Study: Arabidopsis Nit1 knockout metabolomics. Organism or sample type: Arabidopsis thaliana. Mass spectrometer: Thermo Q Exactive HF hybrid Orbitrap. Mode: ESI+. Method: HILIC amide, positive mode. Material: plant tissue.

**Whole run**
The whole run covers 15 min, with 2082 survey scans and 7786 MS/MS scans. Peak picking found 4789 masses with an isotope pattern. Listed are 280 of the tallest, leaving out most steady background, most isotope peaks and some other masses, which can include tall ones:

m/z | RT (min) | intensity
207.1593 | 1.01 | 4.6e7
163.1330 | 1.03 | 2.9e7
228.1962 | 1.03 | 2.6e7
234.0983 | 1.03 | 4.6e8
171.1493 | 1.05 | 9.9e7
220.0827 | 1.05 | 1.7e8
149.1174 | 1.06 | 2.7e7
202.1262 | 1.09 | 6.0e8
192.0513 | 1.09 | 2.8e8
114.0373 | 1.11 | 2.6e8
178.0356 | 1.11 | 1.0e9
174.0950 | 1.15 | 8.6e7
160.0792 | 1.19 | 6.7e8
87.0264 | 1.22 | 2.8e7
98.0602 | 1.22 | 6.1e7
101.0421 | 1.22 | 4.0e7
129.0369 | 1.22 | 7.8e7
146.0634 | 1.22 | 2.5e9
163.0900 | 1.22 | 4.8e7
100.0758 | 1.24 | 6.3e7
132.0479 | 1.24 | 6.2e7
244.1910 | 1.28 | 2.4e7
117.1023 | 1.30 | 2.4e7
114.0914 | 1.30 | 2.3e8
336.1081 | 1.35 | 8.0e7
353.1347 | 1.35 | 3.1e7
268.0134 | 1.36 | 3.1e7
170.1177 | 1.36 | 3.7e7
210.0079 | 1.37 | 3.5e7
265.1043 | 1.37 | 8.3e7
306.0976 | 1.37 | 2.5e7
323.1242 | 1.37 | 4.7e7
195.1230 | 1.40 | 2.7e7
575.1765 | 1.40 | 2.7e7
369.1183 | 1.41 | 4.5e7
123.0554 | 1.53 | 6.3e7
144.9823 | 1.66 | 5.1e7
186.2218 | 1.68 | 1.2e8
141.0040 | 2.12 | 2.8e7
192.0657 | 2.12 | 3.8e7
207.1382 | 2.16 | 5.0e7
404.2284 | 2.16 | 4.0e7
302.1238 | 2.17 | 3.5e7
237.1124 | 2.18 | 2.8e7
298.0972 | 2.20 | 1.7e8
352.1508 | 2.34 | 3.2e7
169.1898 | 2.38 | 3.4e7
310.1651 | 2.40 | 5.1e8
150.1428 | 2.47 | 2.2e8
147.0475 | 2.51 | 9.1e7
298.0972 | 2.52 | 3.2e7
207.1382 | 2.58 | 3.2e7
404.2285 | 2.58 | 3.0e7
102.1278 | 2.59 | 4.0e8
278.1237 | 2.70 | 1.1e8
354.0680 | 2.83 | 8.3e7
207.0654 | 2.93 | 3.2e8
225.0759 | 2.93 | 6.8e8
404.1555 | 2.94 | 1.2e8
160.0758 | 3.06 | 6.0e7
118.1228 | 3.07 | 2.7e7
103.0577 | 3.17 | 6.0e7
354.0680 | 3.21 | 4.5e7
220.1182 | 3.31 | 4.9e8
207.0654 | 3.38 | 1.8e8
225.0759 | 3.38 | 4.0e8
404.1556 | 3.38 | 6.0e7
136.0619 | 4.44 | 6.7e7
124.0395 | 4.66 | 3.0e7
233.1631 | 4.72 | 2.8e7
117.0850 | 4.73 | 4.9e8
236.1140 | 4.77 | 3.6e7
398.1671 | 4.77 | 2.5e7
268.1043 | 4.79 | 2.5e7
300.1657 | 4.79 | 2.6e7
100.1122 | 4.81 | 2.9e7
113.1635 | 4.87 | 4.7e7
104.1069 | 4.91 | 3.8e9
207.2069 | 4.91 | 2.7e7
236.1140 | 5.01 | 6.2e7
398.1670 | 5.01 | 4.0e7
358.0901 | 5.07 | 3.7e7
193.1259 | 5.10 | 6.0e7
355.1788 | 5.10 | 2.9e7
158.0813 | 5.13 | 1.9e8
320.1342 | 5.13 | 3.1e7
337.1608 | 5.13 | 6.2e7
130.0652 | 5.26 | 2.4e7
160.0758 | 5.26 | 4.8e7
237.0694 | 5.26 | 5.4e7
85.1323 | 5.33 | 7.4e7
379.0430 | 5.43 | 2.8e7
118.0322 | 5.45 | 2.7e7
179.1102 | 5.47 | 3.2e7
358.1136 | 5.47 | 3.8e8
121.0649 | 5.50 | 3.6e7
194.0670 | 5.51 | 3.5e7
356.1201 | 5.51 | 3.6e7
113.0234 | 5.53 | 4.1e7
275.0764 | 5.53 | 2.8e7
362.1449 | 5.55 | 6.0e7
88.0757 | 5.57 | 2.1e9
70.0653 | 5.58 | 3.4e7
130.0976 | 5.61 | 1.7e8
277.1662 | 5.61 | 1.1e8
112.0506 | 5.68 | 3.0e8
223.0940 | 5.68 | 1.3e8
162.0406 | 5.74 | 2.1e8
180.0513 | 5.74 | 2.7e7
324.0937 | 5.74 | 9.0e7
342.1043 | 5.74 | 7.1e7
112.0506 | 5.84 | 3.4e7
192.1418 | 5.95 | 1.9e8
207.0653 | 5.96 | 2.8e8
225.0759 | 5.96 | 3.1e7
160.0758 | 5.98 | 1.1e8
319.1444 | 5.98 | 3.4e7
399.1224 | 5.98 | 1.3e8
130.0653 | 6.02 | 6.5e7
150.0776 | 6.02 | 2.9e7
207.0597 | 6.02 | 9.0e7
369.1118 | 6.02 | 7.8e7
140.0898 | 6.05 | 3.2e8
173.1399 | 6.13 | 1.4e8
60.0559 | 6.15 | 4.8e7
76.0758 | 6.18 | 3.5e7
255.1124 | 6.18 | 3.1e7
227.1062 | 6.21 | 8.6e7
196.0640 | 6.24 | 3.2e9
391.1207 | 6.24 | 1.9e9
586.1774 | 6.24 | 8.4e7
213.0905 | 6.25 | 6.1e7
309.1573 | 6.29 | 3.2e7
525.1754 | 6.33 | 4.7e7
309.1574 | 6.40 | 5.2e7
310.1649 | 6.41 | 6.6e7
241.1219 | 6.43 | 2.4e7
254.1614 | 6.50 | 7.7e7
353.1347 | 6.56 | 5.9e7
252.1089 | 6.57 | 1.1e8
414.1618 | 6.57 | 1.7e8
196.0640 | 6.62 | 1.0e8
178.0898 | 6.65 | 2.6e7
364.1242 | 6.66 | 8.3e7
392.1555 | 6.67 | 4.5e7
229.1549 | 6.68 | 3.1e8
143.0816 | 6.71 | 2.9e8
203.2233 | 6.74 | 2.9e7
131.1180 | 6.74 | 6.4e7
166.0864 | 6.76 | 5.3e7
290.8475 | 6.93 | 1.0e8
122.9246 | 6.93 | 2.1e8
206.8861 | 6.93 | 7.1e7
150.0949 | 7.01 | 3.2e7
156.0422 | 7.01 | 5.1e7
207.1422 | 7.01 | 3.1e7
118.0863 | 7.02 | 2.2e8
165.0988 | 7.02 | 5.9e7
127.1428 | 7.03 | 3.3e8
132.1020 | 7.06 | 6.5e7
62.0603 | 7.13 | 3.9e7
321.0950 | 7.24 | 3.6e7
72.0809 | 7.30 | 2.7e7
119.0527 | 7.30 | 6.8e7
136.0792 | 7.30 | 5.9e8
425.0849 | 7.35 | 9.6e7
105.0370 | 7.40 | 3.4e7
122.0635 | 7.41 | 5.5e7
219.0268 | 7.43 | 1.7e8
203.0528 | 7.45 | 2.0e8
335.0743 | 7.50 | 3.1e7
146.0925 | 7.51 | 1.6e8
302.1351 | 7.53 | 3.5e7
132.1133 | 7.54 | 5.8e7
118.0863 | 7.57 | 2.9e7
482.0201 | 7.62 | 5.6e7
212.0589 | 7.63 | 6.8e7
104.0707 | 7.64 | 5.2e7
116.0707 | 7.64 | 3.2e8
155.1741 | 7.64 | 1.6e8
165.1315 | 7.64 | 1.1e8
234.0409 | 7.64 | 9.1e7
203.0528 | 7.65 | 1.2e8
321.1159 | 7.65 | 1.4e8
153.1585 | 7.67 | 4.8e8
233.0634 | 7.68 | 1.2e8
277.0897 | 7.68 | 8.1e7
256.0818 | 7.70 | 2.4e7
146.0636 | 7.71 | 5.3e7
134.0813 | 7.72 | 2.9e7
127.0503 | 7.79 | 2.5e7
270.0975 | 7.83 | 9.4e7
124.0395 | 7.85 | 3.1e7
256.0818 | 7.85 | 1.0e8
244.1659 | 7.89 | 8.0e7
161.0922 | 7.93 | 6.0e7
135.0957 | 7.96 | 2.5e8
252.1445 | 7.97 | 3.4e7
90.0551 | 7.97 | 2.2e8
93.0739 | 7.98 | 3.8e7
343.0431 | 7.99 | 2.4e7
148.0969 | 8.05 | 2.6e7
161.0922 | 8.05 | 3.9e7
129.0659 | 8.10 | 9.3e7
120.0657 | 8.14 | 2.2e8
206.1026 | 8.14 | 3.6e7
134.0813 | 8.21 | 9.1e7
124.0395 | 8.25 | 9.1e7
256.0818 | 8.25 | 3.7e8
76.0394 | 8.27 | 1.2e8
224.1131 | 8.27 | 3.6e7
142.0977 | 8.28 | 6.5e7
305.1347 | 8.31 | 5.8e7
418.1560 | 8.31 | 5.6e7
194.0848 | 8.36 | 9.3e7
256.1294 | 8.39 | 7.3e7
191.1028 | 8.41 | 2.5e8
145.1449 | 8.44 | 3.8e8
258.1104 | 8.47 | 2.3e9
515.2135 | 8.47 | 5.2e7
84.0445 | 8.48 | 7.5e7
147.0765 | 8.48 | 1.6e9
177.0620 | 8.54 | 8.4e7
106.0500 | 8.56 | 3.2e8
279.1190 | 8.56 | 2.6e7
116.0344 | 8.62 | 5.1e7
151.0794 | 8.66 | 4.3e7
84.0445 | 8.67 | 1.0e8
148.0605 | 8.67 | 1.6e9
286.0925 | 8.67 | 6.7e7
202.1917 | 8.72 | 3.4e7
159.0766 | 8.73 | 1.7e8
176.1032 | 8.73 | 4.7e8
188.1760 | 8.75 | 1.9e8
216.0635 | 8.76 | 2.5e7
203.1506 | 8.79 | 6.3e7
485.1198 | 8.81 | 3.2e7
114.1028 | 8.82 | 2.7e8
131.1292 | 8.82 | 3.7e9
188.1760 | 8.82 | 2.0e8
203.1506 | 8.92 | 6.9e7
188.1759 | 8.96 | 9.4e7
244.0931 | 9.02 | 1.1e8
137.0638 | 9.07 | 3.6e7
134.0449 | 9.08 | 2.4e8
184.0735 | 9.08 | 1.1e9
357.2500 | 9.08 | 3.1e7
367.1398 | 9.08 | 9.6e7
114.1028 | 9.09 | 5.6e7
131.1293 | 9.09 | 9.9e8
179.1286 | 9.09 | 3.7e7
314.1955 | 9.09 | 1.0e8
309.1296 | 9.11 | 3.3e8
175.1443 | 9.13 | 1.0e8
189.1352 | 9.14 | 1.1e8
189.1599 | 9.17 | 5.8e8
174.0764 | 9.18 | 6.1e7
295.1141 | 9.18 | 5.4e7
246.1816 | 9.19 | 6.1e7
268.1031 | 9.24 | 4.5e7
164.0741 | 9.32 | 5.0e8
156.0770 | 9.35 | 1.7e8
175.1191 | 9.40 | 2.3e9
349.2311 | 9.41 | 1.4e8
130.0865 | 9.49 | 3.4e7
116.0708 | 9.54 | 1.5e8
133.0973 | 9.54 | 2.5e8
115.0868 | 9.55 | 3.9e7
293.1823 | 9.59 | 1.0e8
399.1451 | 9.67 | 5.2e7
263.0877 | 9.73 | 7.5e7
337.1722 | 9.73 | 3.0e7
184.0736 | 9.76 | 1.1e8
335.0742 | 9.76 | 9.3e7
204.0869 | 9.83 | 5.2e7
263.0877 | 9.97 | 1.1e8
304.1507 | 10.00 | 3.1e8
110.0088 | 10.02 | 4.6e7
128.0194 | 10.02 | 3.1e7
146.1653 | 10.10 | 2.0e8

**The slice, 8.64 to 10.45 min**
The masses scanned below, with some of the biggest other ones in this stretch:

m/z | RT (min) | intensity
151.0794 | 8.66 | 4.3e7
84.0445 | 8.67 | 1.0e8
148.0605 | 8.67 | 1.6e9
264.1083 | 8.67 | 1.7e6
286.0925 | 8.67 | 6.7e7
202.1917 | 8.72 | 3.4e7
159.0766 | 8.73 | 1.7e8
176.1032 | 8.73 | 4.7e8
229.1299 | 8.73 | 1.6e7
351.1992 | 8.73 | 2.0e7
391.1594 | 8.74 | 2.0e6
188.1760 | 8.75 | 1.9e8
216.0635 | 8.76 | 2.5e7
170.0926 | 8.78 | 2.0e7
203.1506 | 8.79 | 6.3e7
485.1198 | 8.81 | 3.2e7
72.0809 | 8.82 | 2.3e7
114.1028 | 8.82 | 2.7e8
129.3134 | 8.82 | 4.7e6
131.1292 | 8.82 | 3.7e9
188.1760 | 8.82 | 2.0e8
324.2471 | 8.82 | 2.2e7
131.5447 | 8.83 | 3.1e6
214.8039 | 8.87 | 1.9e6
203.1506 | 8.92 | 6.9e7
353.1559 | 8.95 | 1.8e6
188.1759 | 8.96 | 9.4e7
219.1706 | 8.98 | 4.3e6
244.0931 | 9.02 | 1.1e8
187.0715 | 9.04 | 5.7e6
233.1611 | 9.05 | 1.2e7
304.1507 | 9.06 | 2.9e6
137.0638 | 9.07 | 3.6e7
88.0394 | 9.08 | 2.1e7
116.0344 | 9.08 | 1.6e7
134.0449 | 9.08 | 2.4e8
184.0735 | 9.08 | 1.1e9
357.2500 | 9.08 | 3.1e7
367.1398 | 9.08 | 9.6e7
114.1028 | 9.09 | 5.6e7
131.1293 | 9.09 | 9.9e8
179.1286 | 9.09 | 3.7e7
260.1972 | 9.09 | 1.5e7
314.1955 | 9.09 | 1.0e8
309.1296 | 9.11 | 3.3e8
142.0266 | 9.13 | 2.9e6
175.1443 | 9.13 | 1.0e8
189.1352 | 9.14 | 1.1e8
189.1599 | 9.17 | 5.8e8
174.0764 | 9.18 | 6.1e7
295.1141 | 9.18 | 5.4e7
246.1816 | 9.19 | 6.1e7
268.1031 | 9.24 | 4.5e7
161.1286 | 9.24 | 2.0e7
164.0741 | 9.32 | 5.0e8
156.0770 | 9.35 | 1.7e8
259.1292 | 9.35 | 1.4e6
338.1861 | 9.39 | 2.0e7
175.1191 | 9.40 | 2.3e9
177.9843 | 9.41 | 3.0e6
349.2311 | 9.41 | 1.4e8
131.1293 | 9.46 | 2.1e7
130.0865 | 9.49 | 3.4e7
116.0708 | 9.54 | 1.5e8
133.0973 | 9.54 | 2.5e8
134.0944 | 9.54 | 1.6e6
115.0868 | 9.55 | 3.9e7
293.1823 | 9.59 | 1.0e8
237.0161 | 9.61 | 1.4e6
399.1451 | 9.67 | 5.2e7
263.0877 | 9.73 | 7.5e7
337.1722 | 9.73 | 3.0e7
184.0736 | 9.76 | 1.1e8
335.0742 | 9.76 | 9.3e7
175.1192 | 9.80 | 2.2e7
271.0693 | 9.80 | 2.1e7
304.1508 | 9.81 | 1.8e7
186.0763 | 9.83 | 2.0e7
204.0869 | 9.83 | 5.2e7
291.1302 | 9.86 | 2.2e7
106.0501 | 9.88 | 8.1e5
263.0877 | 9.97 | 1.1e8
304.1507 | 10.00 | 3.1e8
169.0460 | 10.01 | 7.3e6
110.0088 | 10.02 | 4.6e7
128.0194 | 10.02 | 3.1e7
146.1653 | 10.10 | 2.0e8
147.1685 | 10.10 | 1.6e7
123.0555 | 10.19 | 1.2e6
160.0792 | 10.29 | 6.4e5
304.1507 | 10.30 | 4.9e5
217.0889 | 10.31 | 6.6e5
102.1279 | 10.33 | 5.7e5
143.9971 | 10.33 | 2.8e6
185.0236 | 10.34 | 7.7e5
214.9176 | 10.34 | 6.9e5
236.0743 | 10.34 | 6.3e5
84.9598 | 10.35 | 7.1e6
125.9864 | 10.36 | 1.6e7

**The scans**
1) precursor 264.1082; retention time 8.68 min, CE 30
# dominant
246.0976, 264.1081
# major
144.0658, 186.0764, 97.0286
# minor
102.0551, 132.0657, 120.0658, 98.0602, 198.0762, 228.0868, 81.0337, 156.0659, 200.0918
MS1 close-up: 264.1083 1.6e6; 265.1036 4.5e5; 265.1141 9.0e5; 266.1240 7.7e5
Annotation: Neutral losses: H2O to 246.0976, 2 H2O to 228.0868, C5H8O4 to 132.0657, C6H10O5 to 102.0551. Low-mass fragments fit 156.0659 C7H10NO3+, 144.0658 C6H10NO3+, 132.0657 C5H10NO3+, 120.0658 C4H10NO3+, 102.0551 C4H8NO2+, 98.0602 C5H8NO+, 97.0286 C5H5O2+, 81.0337 C5H5O+.

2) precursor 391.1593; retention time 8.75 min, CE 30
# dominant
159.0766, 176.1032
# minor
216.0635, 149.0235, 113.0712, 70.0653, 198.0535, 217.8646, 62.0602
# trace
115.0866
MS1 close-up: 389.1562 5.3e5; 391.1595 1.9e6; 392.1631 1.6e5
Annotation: Low-mass fragments fit 159.0766 C6H11N2O3+, 113.0712 C5H9N2O+, 70.0653 C4H8N+, 62.0602 C2H8NO+.

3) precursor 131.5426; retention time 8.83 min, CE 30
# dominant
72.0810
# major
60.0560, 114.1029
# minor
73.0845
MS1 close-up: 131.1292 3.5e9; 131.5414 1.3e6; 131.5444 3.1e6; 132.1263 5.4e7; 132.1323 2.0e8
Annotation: Not annotated. The spectrum may be mixed.

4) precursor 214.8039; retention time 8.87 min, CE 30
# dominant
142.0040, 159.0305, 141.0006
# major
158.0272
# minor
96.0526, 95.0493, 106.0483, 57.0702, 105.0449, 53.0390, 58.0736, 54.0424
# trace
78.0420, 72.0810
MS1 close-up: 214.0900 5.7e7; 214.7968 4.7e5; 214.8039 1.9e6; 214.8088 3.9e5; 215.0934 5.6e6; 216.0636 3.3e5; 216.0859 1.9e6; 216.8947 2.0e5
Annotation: No annotation. The spectrum may be mixed.

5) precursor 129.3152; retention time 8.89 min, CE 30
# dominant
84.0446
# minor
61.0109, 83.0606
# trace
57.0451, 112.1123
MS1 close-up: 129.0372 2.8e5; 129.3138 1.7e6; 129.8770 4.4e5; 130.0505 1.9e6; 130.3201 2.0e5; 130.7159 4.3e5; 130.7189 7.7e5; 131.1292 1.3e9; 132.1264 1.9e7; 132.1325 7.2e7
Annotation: No annotation.

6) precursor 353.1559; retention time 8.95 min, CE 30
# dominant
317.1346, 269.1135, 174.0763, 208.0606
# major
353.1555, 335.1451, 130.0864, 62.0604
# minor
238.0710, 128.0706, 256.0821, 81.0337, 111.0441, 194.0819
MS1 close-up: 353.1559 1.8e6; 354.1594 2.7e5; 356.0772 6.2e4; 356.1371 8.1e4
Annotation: Ion C13H25N2O9+, likely [M+H]+ of C13H24N2O9; structure open. Likely class: Carboxylic acids and derivatives.
Fragment ions: 62.0604: C2H8NO+; 81.0337: C5H5O+; 111.0441: C6H7O2+; 128.0706: C6H10NO2+; 130.0864: C6H12NO2+; 174.0763: C7H12NO4+; 194.0819: C10H12NO3+; 208.0606: C10H10NO4+; 238.0710: C11H12NO5+; 256.0821: C11H14NO6+; 269.1135: C12H17N2O5+; 317.1346: C13H21N2O7+ loss of 2 H2O; 335.1451: C13H23N2O8+ loss of H2O; 353.1555: C13H25N2O9+ precursor

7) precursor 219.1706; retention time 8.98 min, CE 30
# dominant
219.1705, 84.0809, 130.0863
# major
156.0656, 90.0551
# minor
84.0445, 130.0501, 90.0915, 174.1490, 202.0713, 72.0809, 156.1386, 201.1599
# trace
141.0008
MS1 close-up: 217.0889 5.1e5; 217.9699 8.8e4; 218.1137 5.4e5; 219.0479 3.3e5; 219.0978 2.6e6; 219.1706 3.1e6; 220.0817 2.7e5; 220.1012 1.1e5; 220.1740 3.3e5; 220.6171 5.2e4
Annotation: Ion C10H23N2O3+, likely [M+H]+ of C10H22N2O3; structure open. Likely class: Carboxylic acids and derivatives.
Candidates for C10H22N2O3 [M+H]+, with the chance of each: 6% CCC(O)CNCCCCC(N)C(=O)O (in silico); 4% 6-amino-2-(4-hydroxybutylamino)hexanoic acid, NCCCCC(NCCCCO)C(=O)O; 4% 6-amino-2-(2-hydroxybutylamino)hexanoic acid, CCC(O)CNC(CCCCN)C(=O)O; 3% CC(O)C(C)NCCCCC(N)C(=O)O (in silico); 3% NC(CCCCNCCCCO)C(=O)O (in silico); 80% none of these
Fragment ions: 72.0809: C4H10N+; 84.0445: C4H6NO+; 84.0809: C5H10N+; 90.0551: C3H8NO2+; 90.0915: C4H12NO+; 130.0863: C6H12NO2+ loss of C4H11NO; 156.1386: C9H18NO+ loss of CH5NO2; 174.1490: C9H20NO2+ loss of CH3NO; 201.1599: C10H21N2O2+ loss of H2O; 219.1705: C10H23N2O3+ precursor

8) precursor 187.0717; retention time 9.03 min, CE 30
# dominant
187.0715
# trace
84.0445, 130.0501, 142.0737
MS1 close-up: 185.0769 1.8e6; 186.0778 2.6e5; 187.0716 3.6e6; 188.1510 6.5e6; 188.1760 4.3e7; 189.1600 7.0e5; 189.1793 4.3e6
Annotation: The ion is C7H11N2O4+.
Fragment ions: 84.0445: C4H6NO+; 130.0501: C5H8NO3+ loss of C2H3NO; 187.0715: C7H11N2O4+ precursor

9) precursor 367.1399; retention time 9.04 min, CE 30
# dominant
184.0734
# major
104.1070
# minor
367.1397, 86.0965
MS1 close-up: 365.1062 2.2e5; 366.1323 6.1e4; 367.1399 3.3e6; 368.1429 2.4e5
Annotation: The ion is C10H29N2O8P2+. Another ion of the same compound would help confirm this.
Fragment ions: 86.0965: C5H12N+; 104.1070: C5H14NO+; 184.0734: C5H15NO4P+; 367.1397: C10H29N2O8P2+ precursor

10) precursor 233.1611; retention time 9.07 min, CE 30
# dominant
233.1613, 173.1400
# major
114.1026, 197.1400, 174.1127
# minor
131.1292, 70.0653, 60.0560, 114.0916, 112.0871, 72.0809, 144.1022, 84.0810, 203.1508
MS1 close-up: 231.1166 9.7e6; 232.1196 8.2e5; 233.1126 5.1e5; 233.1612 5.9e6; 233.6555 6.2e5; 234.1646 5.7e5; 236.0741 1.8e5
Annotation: Ion C9H21N4O3+, likely [M+H]+ of C9H20N4O3; structure open.
Candidates for C9H20N4O3 [M+H]+, with the chance of each: 21% N=C(N)NCCCCNC(=O)CC(O)CO (in silico); 79% none of these
Fragment ions: 70.0653: C4H8N+; 72.0809: C4H10N+; 84.0810: C5H10N+; 112.0871: C5H10N3+; 114.0916: C6H12NO+; 114.1026: C5H12N3+; 131.1292: C5H15N4+; 144.1022: C7H14NO2+ loss of C2H7N3O; 173.1400: C7H17N4O+ loss of C2H4O2; 174.1127: C8H16NO3+ loss of CH5N3; 197.1400: C9H17N4O+ loss of 2 H2O; 203.1508: C8H19N4O2+ loss of CH2O; 233.1613: C9H21N4O3+ precursor

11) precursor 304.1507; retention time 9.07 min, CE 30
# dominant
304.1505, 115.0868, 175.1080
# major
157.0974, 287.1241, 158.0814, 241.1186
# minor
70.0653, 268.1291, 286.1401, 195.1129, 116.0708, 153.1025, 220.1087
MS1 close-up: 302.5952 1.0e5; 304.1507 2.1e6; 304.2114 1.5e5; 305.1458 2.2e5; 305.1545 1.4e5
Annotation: Ion C12H22N3O6+, likely [M+H]+ of C12H21N3O6; structure open. Likely class: Carboxylic acids and derivatives.
Candidates for C12H21N3O6 [M+H]+, with the chance of each: 13% CC(=O)NC(CCCNC(=O)CCC(N)C(=O)O)C(=O)O (in silico); 10% N5-Acetyl-N2-gamma-L-glutamyl-L-ornithine, CC(=O)NCCCC(NC(=O)CCC(N)C(=O)O)C(=O)O; 77% none of these
Fragment ions: 70.0653: C4H8N+; 115.0868: C5H11N2O+; 116.0708: C5H10NO2+; 153.1025: C8H13N2O+; 157.0974: C7H13N2O2+; 158.0814: C7H12NO3+; 175.1080: C7H15N2O3+; 195.1129: C10H15N2O2+; 220.1087: C11H14N3O2+; 241.1186: C11H17N2O4+ loss of CH5NO2; 268.1291: C12H18N3O4+ loss of 2 H2O; 286.1401: C12H20N3O5+ loss of H2O; 287.1241: C12H19N2O6+ loss of NH3; 304.1505: C12H22N3O6+ precursor

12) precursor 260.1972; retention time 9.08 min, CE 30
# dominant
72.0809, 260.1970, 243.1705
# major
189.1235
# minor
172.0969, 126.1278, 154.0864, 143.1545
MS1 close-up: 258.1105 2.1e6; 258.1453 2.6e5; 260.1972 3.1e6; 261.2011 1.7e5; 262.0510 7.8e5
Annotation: Ion C12H26N3O3+, likely [M+H]+ of C12H25N3O3; structure open.
Candidates for C12H25N3O3 [M+H]+, with the chance of each: 22% NCCCCNCCCCNC(=O)CCC(=O)O (in silico); 78% none of these
Fragment ions: 72.0809: C4H10N+; 126.1278: C8H16N+; 143.1545: C8H19N2+; 172.0969: C8H14NO3+ loss of C4H12N2; 189.1235: C8H17N2O3+ loss of C4H9N; 243.1705: C12H23N2O3+ loss of NH3; 260.1970: C12H26N3O3+ precursor

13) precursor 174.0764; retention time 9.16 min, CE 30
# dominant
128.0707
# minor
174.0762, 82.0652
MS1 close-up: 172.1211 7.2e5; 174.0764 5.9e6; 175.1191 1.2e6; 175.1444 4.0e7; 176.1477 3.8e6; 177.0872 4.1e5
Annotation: Ion C7H12NO4+, likely [M+H]+ of C7H11NO4; structure open. Likely class: Carboxylic acids and derivatives.
Fragment ions: 82.0652: C5H8N+ loss of C2H4O4; 128.0707: C6H10NO2+ loss of CH2O2; 174.0762: C7H12NO4+ precursor

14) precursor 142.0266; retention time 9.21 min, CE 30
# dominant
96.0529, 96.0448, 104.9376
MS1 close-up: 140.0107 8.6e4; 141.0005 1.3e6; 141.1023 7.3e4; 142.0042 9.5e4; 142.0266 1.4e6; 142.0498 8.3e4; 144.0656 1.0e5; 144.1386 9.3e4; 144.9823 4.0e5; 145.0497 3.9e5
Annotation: Tentative composition C2H9NO4P+. Some main peaks are unassigned, so the spectrum may be mixed.

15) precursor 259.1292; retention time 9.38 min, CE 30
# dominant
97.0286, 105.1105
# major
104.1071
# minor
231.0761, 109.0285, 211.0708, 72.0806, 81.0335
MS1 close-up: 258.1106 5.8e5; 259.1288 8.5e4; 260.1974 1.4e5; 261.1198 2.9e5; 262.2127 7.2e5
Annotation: Tentative composition C11H19N2O5+.
Fragment ions: 72.0806: C4H10N+; 81.0335: C5H5O+; 97.0286: C5H5O2+; 104.1071: C5H14NO+; 109.0285: C6H5O2+; 211.0708: C9H11N2O4+

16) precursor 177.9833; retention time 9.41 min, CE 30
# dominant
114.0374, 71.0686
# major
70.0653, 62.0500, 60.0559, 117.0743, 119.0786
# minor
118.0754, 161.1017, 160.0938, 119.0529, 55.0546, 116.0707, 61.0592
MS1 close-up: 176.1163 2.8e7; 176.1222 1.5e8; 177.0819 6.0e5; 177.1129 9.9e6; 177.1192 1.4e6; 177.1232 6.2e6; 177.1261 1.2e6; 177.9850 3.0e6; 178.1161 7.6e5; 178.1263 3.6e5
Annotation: No confident match or formula.

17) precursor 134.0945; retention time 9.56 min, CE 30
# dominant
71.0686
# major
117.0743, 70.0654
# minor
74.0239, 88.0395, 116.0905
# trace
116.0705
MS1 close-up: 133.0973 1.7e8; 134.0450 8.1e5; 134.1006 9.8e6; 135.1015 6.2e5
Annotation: Low-mass fragments fit 88.0395 C3H6NO2+, 74.0239 C2H4NO2+, 70.0654 C4H8N+. The spectrum may be mixed.

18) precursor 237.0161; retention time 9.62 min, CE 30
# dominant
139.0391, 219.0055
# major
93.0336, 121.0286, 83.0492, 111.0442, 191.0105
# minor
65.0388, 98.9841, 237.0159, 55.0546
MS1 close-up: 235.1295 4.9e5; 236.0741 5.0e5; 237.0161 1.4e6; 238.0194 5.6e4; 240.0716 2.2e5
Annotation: Ion C7H10O7P+, likely [M+H]+ of C7H9O7P; structure open.
Fragment ions: 55.0546: C4H7+; 65.0388: C5H5+; 83.0492: C5H7O+; 93.0336: C6H5O+; 98.9841: H4O4P+; 111.0442: C6H7O2+; 121.0286: C7H5O2+; 139.0391: C7H7O3+ loss of H3PO4; 191.0105: C6H8O5P+ loss of CH2O2; 219.0055: C7H8O6P+ loss of H2O; 237.0159: C7H10O7P+ precursor

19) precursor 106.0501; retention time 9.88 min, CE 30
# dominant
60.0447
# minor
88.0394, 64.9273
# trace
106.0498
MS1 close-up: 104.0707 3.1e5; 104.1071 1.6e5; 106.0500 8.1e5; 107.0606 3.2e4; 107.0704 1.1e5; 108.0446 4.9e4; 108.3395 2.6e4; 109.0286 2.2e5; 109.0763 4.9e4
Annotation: [M+H]+ of C3H7NO3; best candidate, uncertain: SERINE, NC(CO)C(=O)O. Likely class: Carboxylic acids and derivatives.
Candidates for C3H7NO3 [M+H]+, with the chance of each: 62% SERINE, NC(CO)C(=O)O; 38% none of these
Fragment ions: 60.0447: C2H6NO+ loss of CH2O2; 88.0394: C3H6NO2+ loss of H2O; 106.0498: C3H8NO3+ precursor

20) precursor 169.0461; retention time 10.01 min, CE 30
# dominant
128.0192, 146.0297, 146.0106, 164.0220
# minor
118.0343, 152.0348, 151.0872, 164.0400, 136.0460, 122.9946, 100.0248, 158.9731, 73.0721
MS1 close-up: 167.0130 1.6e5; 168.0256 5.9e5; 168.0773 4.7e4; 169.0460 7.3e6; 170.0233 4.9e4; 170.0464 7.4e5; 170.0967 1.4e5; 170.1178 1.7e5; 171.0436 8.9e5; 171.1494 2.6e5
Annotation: Probably not a sample metabolite as such: magnesium adduct ion, MgC5H9N2O3+.

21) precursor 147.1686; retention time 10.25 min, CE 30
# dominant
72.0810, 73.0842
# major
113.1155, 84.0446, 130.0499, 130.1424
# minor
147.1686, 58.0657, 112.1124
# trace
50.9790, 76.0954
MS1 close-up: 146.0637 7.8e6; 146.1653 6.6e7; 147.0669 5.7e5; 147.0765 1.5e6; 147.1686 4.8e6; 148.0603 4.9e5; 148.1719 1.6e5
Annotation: The ion is C7H20N3+. What was isolated is the M+1 isotope of that ion.

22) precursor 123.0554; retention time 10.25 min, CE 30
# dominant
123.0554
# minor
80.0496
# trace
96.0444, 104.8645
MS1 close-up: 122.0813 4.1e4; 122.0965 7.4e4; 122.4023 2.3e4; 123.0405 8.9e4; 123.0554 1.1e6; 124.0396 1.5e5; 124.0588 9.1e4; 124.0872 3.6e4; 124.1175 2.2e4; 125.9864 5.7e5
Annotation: [M+H]+ of C6H6N2O; best candidate, uncertain: Nicotinamide, NC(=O)c1cccnc1.
Candidates for C6H6N2O [M+H]+, with the chance of each: 60% Nicotinamide, NC(=O)c1cccnc1; 19% Isonicotinamide, NC(=O)c1ccncc1; 21% none of these
Fragment ions: 80.0496: C5H6N+ loss of HNCO; 96.0444: C5H6NO+ loss of HCN; 123.0554: C6H7N2O+ precursor

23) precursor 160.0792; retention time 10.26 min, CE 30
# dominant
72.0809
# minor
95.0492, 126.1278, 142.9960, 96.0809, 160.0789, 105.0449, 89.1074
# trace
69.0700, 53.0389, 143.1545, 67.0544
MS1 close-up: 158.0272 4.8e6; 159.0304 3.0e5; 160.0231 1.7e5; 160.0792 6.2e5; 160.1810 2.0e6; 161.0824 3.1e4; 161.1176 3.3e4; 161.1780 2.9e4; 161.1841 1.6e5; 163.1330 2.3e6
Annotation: Likely 6-methylsulfinylhexanenitrile, C[S+]([O-])CCCCCC#N (C7H13NOS, [M+H]+). The spectrum may be mixed.
Candidates for C7H13NOS [M+H]+, with the chance of each: 72% 6-methylsulfinylhexanenitrile, C[S+]([O-])CCCCCC#N; 28% none of these
Fragment ions: 53.0389: C4H5+; 69.0700: C5H9+ loss of C2H5NOS; 72.0809: C4H10N+ loss of C3H4OS; 95.0492: C6H7O+; 96.0809: C6H10N+ (piece *CCCCCC#N); 160.0789: C7H14NOS+ precursor

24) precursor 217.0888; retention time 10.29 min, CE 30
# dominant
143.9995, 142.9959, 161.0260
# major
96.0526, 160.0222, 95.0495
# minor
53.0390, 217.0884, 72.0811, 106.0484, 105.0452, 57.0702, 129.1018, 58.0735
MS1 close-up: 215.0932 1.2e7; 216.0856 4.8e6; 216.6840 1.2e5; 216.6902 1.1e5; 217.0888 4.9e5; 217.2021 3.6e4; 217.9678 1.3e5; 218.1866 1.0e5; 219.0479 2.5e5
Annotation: Probably not a sample metabolite as such: magnesium adduct ion, MgC4H16N3O4Na+.

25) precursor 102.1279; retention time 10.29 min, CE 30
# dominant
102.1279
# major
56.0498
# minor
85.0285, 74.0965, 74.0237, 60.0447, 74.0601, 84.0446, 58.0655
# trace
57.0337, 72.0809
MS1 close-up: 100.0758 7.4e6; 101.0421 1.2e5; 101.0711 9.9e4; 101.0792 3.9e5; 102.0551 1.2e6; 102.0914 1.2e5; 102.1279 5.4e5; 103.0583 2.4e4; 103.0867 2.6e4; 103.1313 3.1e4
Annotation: Ion C6H16N+, likely [M+H]+ of C6H15N; structure open. The spectrum may be mixed.

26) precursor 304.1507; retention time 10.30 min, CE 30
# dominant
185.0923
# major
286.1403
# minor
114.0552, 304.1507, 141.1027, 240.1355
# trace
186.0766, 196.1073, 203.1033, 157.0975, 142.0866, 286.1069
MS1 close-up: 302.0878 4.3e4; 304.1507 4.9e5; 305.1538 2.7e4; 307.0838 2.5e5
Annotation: Likely Nicotianamine, NC(CCNC(CCN1CCC1C(=O)O)C(=O)O)C(=O)O (C12H21N3O6, [M+H]+). Likely class: Carboxylic acids and derivatives.
Candidates for C12H21N3O6 [M+H]+, with the chance of each: 75% Nicotianamine, NC(CCNC(CCN1CCC1C(=O)O)C(=O)O)C(=O)O; 25% none of these
Fragment ions: 114.0552: C5H8NO2+ (piece *CN1CCC1C(=O)O); 141.1027: C7H13N2O+; 185.0923: C8H13N2O3+; 186.0766: C8H12NO4+ (piece *C(CCN1CCC1C(=O)O)C(=O)O); 196.1073: C9H14N3O2+; 240.1355: C11H18N3O3+ loss of CH2O2 + H2O; 286.1403: C12H20N3O5+ loss of H2O; 304.1507: C12H22N3O6+ precursor

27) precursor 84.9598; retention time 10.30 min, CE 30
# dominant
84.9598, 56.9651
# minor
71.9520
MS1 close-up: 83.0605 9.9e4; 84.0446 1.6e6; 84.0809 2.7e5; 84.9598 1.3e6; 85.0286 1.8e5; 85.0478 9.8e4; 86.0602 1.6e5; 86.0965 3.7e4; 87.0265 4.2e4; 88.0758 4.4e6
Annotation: Likely inorganic or metal-containing ion.

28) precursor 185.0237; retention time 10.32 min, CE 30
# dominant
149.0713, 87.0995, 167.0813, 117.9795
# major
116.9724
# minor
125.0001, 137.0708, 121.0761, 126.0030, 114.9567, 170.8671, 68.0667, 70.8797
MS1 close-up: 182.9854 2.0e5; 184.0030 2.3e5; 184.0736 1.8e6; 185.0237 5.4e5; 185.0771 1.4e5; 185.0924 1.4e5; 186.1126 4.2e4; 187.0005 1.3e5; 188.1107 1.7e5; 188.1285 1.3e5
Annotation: Likely inorganic or metal-containing ion. This scan alone may not settle the call.

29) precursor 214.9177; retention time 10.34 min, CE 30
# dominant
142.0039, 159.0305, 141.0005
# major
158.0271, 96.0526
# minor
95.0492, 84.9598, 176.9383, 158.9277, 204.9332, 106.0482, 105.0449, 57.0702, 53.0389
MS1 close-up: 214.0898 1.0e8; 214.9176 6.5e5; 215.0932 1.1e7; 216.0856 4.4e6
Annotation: Likely inorganic or metal-containing ion. This scan alone may not settle the call. The spectrum may be mixed.

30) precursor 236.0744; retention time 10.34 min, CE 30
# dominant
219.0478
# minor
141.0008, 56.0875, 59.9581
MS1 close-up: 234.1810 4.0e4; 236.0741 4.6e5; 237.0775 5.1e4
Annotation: Tentative composition C12H14NO2S+.
Fragment ions: 141.0008: C6H5O2S+ loss of C6H9N; 219.0478: C12H11O2S+ loss of NH3

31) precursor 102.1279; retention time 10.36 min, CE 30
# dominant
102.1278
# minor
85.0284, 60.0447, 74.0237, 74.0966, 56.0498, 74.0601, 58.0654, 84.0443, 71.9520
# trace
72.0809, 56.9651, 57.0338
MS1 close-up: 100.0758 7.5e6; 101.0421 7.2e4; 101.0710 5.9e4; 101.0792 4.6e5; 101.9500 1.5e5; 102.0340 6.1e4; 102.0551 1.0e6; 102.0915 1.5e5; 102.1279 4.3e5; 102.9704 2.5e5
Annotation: The ion is C6H16N+. The spectrum may be mixed.

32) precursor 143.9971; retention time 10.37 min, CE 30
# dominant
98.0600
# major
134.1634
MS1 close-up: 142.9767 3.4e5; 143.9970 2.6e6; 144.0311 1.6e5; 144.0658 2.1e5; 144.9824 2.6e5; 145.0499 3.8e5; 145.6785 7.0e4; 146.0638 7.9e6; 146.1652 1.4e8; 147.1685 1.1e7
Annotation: Likely inorganic or metal-containing ion. This scan alone may not settle the call.

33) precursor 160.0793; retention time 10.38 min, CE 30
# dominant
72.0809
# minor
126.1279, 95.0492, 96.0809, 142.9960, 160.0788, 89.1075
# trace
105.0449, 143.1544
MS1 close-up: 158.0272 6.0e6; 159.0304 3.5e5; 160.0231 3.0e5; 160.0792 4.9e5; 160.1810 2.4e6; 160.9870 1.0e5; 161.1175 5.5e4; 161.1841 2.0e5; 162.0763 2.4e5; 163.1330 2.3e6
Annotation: Likely 6-methylsulfinylhexanenitrile, C[S+]([O-])CCCCCC#N (C7H13NOS, [M+H]+). The spectrum may be mixed.
Candidates for C7H13NOS [M+H]+, with the chance of each: 72% 6-methylsulfinylhexanenitrile, C[S+]([O-])CCCCCC#N; 28% none of these
Fragment ions: 72.0809: C4H10N+ loss of C3H4OS; 95.0492: C6H7O+; 96.0809: C6H10N+ (piece *CCCCCC#N); 160.0788: C7H14NOS+ precursor

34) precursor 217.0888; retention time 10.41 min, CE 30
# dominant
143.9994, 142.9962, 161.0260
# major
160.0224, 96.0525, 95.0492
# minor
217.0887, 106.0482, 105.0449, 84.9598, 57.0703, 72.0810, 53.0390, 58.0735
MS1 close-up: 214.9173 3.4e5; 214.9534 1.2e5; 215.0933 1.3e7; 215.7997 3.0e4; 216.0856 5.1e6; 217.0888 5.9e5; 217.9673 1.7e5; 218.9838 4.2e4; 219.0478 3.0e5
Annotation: Probably not a sample metabolite as such: magnesium adduct ion, MgC4H16N3O4Na+.

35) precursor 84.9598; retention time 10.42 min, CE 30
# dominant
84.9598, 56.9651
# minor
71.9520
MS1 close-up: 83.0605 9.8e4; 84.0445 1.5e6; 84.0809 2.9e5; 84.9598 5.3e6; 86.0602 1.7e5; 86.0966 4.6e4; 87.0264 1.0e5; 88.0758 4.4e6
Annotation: Likely inorganic or metal-containing ion.

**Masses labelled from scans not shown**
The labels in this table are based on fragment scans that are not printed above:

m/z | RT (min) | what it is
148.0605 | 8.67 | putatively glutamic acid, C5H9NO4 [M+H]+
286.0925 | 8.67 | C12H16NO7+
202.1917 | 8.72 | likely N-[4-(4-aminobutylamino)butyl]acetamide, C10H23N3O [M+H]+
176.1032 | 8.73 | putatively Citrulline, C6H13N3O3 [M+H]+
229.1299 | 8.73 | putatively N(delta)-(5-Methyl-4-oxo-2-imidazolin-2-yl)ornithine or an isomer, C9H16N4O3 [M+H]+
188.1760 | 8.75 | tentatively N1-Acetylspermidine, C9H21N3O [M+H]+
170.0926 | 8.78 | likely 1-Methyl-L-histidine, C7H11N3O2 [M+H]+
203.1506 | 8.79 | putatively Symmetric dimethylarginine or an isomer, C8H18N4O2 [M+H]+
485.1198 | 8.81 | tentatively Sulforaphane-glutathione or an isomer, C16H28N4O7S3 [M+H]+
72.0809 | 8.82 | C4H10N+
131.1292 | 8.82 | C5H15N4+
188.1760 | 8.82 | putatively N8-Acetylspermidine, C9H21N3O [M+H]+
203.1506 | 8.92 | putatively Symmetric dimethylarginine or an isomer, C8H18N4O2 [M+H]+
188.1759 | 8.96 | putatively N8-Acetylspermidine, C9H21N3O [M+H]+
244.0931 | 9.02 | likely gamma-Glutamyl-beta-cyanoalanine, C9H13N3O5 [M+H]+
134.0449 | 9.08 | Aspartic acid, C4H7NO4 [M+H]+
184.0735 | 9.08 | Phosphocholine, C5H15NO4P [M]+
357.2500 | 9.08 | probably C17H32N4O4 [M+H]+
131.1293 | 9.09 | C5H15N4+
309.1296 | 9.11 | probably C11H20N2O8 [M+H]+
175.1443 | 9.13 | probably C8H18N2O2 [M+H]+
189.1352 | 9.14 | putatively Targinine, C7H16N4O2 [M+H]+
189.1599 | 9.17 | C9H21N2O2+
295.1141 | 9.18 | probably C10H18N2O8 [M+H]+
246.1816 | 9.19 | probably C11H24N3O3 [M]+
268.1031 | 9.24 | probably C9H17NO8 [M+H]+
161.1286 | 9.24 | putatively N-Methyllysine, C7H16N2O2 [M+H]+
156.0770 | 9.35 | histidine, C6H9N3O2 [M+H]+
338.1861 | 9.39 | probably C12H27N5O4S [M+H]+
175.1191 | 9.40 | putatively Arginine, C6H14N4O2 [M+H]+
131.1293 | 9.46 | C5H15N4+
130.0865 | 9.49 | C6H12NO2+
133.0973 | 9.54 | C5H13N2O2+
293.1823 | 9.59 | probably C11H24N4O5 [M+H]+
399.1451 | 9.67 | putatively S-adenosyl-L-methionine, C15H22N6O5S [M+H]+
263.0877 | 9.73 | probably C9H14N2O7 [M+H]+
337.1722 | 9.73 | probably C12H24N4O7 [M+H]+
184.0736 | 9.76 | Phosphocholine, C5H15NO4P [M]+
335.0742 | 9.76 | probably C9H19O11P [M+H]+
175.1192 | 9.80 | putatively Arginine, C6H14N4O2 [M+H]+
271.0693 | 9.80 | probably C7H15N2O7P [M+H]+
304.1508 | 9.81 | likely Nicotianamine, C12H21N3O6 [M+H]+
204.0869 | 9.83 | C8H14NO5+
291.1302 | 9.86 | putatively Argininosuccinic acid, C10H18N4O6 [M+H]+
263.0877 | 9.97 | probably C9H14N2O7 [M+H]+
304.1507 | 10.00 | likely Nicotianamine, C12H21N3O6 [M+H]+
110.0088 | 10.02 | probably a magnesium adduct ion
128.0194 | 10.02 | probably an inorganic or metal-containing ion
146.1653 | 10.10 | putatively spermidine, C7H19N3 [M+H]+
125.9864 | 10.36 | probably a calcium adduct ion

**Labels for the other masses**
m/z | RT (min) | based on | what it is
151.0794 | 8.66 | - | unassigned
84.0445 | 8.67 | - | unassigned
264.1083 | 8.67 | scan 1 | unassigned
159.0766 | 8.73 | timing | probably [M+H-NH3]+ of the molecule that gives 176.1032 (putatively Citrulline)
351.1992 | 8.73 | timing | probably [2M+H]+ of the molecule that gives 176.1032 (putatively Citrulline)
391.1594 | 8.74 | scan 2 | unassigned
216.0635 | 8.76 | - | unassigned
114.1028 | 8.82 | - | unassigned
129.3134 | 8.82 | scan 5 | unassigned
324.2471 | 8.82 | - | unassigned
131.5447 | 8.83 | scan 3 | unassigned
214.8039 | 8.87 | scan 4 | unassigned
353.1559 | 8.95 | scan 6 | probably C13H24N2O9 [M+H]+
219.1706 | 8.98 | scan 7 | probably C10H22N2O3 [M+H]+
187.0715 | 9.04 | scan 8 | C7H11N2O4+
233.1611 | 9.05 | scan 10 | probably C9H20N4O3 [M+H]+
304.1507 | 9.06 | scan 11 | probably C12H21N3O6 [M+H]+
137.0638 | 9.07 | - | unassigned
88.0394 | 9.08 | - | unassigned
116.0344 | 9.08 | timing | probably [M+H-H2O]+ of the molecule that gives 134.0449 (Aspartic acid)
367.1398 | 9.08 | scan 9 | probably C10H29N2O8P2+
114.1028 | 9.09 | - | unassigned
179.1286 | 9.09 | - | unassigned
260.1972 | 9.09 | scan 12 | probably C12H25N3O3 [M+H]+
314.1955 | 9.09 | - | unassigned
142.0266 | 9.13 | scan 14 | tentatively C2H9NO4P+ (the spectrum may be mixed)
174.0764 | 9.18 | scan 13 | probably C7H11NO4 [M+H]+
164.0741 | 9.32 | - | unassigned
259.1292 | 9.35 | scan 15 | tentatively C11H19N2O5+
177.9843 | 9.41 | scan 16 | unassigned
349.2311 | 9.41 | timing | probably [2M+H]+ of the molecule that gives 175.1191 (putatively Arginine)
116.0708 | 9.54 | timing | probably [M+H-NH3]+ of the molecule that gives 133.0973 (C5H12N2O2)
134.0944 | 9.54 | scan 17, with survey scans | probably an isotope peak of 133.0973
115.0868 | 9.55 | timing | probably [M+H-H2O]+ of the molecule that gives 133.0973 (C5H12N2O2)
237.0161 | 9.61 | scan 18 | probably C7H9O7P [M+H]+
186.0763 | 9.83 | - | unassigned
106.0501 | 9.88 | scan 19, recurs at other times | tentatively SERINE, C3H7NO3 [M+H]+ (perhaps background, or a peak's tail)
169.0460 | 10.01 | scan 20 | probably a magnesium adduct ion
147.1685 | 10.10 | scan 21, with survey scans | probably an isotope peak of 146.1653
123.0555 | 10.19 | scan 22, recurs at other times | tentatively Nicotinamide, C6H6N2O [M+H]+ (perhaps background, or a peak's tail)
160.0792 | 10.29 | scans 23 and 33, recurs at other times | likely 6-methylsulfinylhexanenitrile, C7H13NOS [M+H]+ (the spectrum may be mixed) (perhaps background, or a peak's tail)
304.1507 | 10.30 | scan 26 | likely Nicotianamine, C12H21N3O6 [M+H]+
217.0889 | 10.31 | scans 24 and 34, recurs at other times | probably a magnesium adduct ion (perhaps background, or a peak's tail)
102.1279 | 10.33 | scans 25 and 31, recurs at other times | probably C6H15N [M+H]+ (the spectrum may be mixed) (perhaps background, or a peak's tail)
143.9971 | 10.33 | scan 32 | probably an inorganic or metal-containing ion
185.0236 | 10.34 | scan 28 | probably an inorganic or metal-containing ion
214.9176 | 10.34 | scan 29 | probably an inorganic or metal-containing ion
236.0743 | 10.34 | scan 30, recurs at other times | tentatively C12H14NO2S+ (perhaps background, or a peak's tail)
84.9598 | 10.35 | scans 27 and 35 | probably an inorganic or metal-containing ion

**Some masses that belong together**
- At 8.73 min, 3 masses probably come from one molecule, putatively Citrulline (C6H13N3O3): 176.1032 [M+H]+, 351.1992 [2M+H]+ and 159.0766 [M+H-NH3]+.
- At 9.08 min, 2 masses probably come from one molecule, Aspartic acid (C4H7NO4): 134.0449 [M+H]+ and 116.0344 [M+H-H2O]+.
- At 9.40 min, 2 masses probably come from one molecule, putatively Arginine (C6H14N4O2): 175.1191 [M+H]+ and 349.2311 [2M+H]+.
- At 9.54 min, 3 masses probably come from one molecule, C5H12N2O2: 133.0973 [M+H]+, 115.0868 [M+H-H2O]+ and 116.0708 [M+H-NH3]+.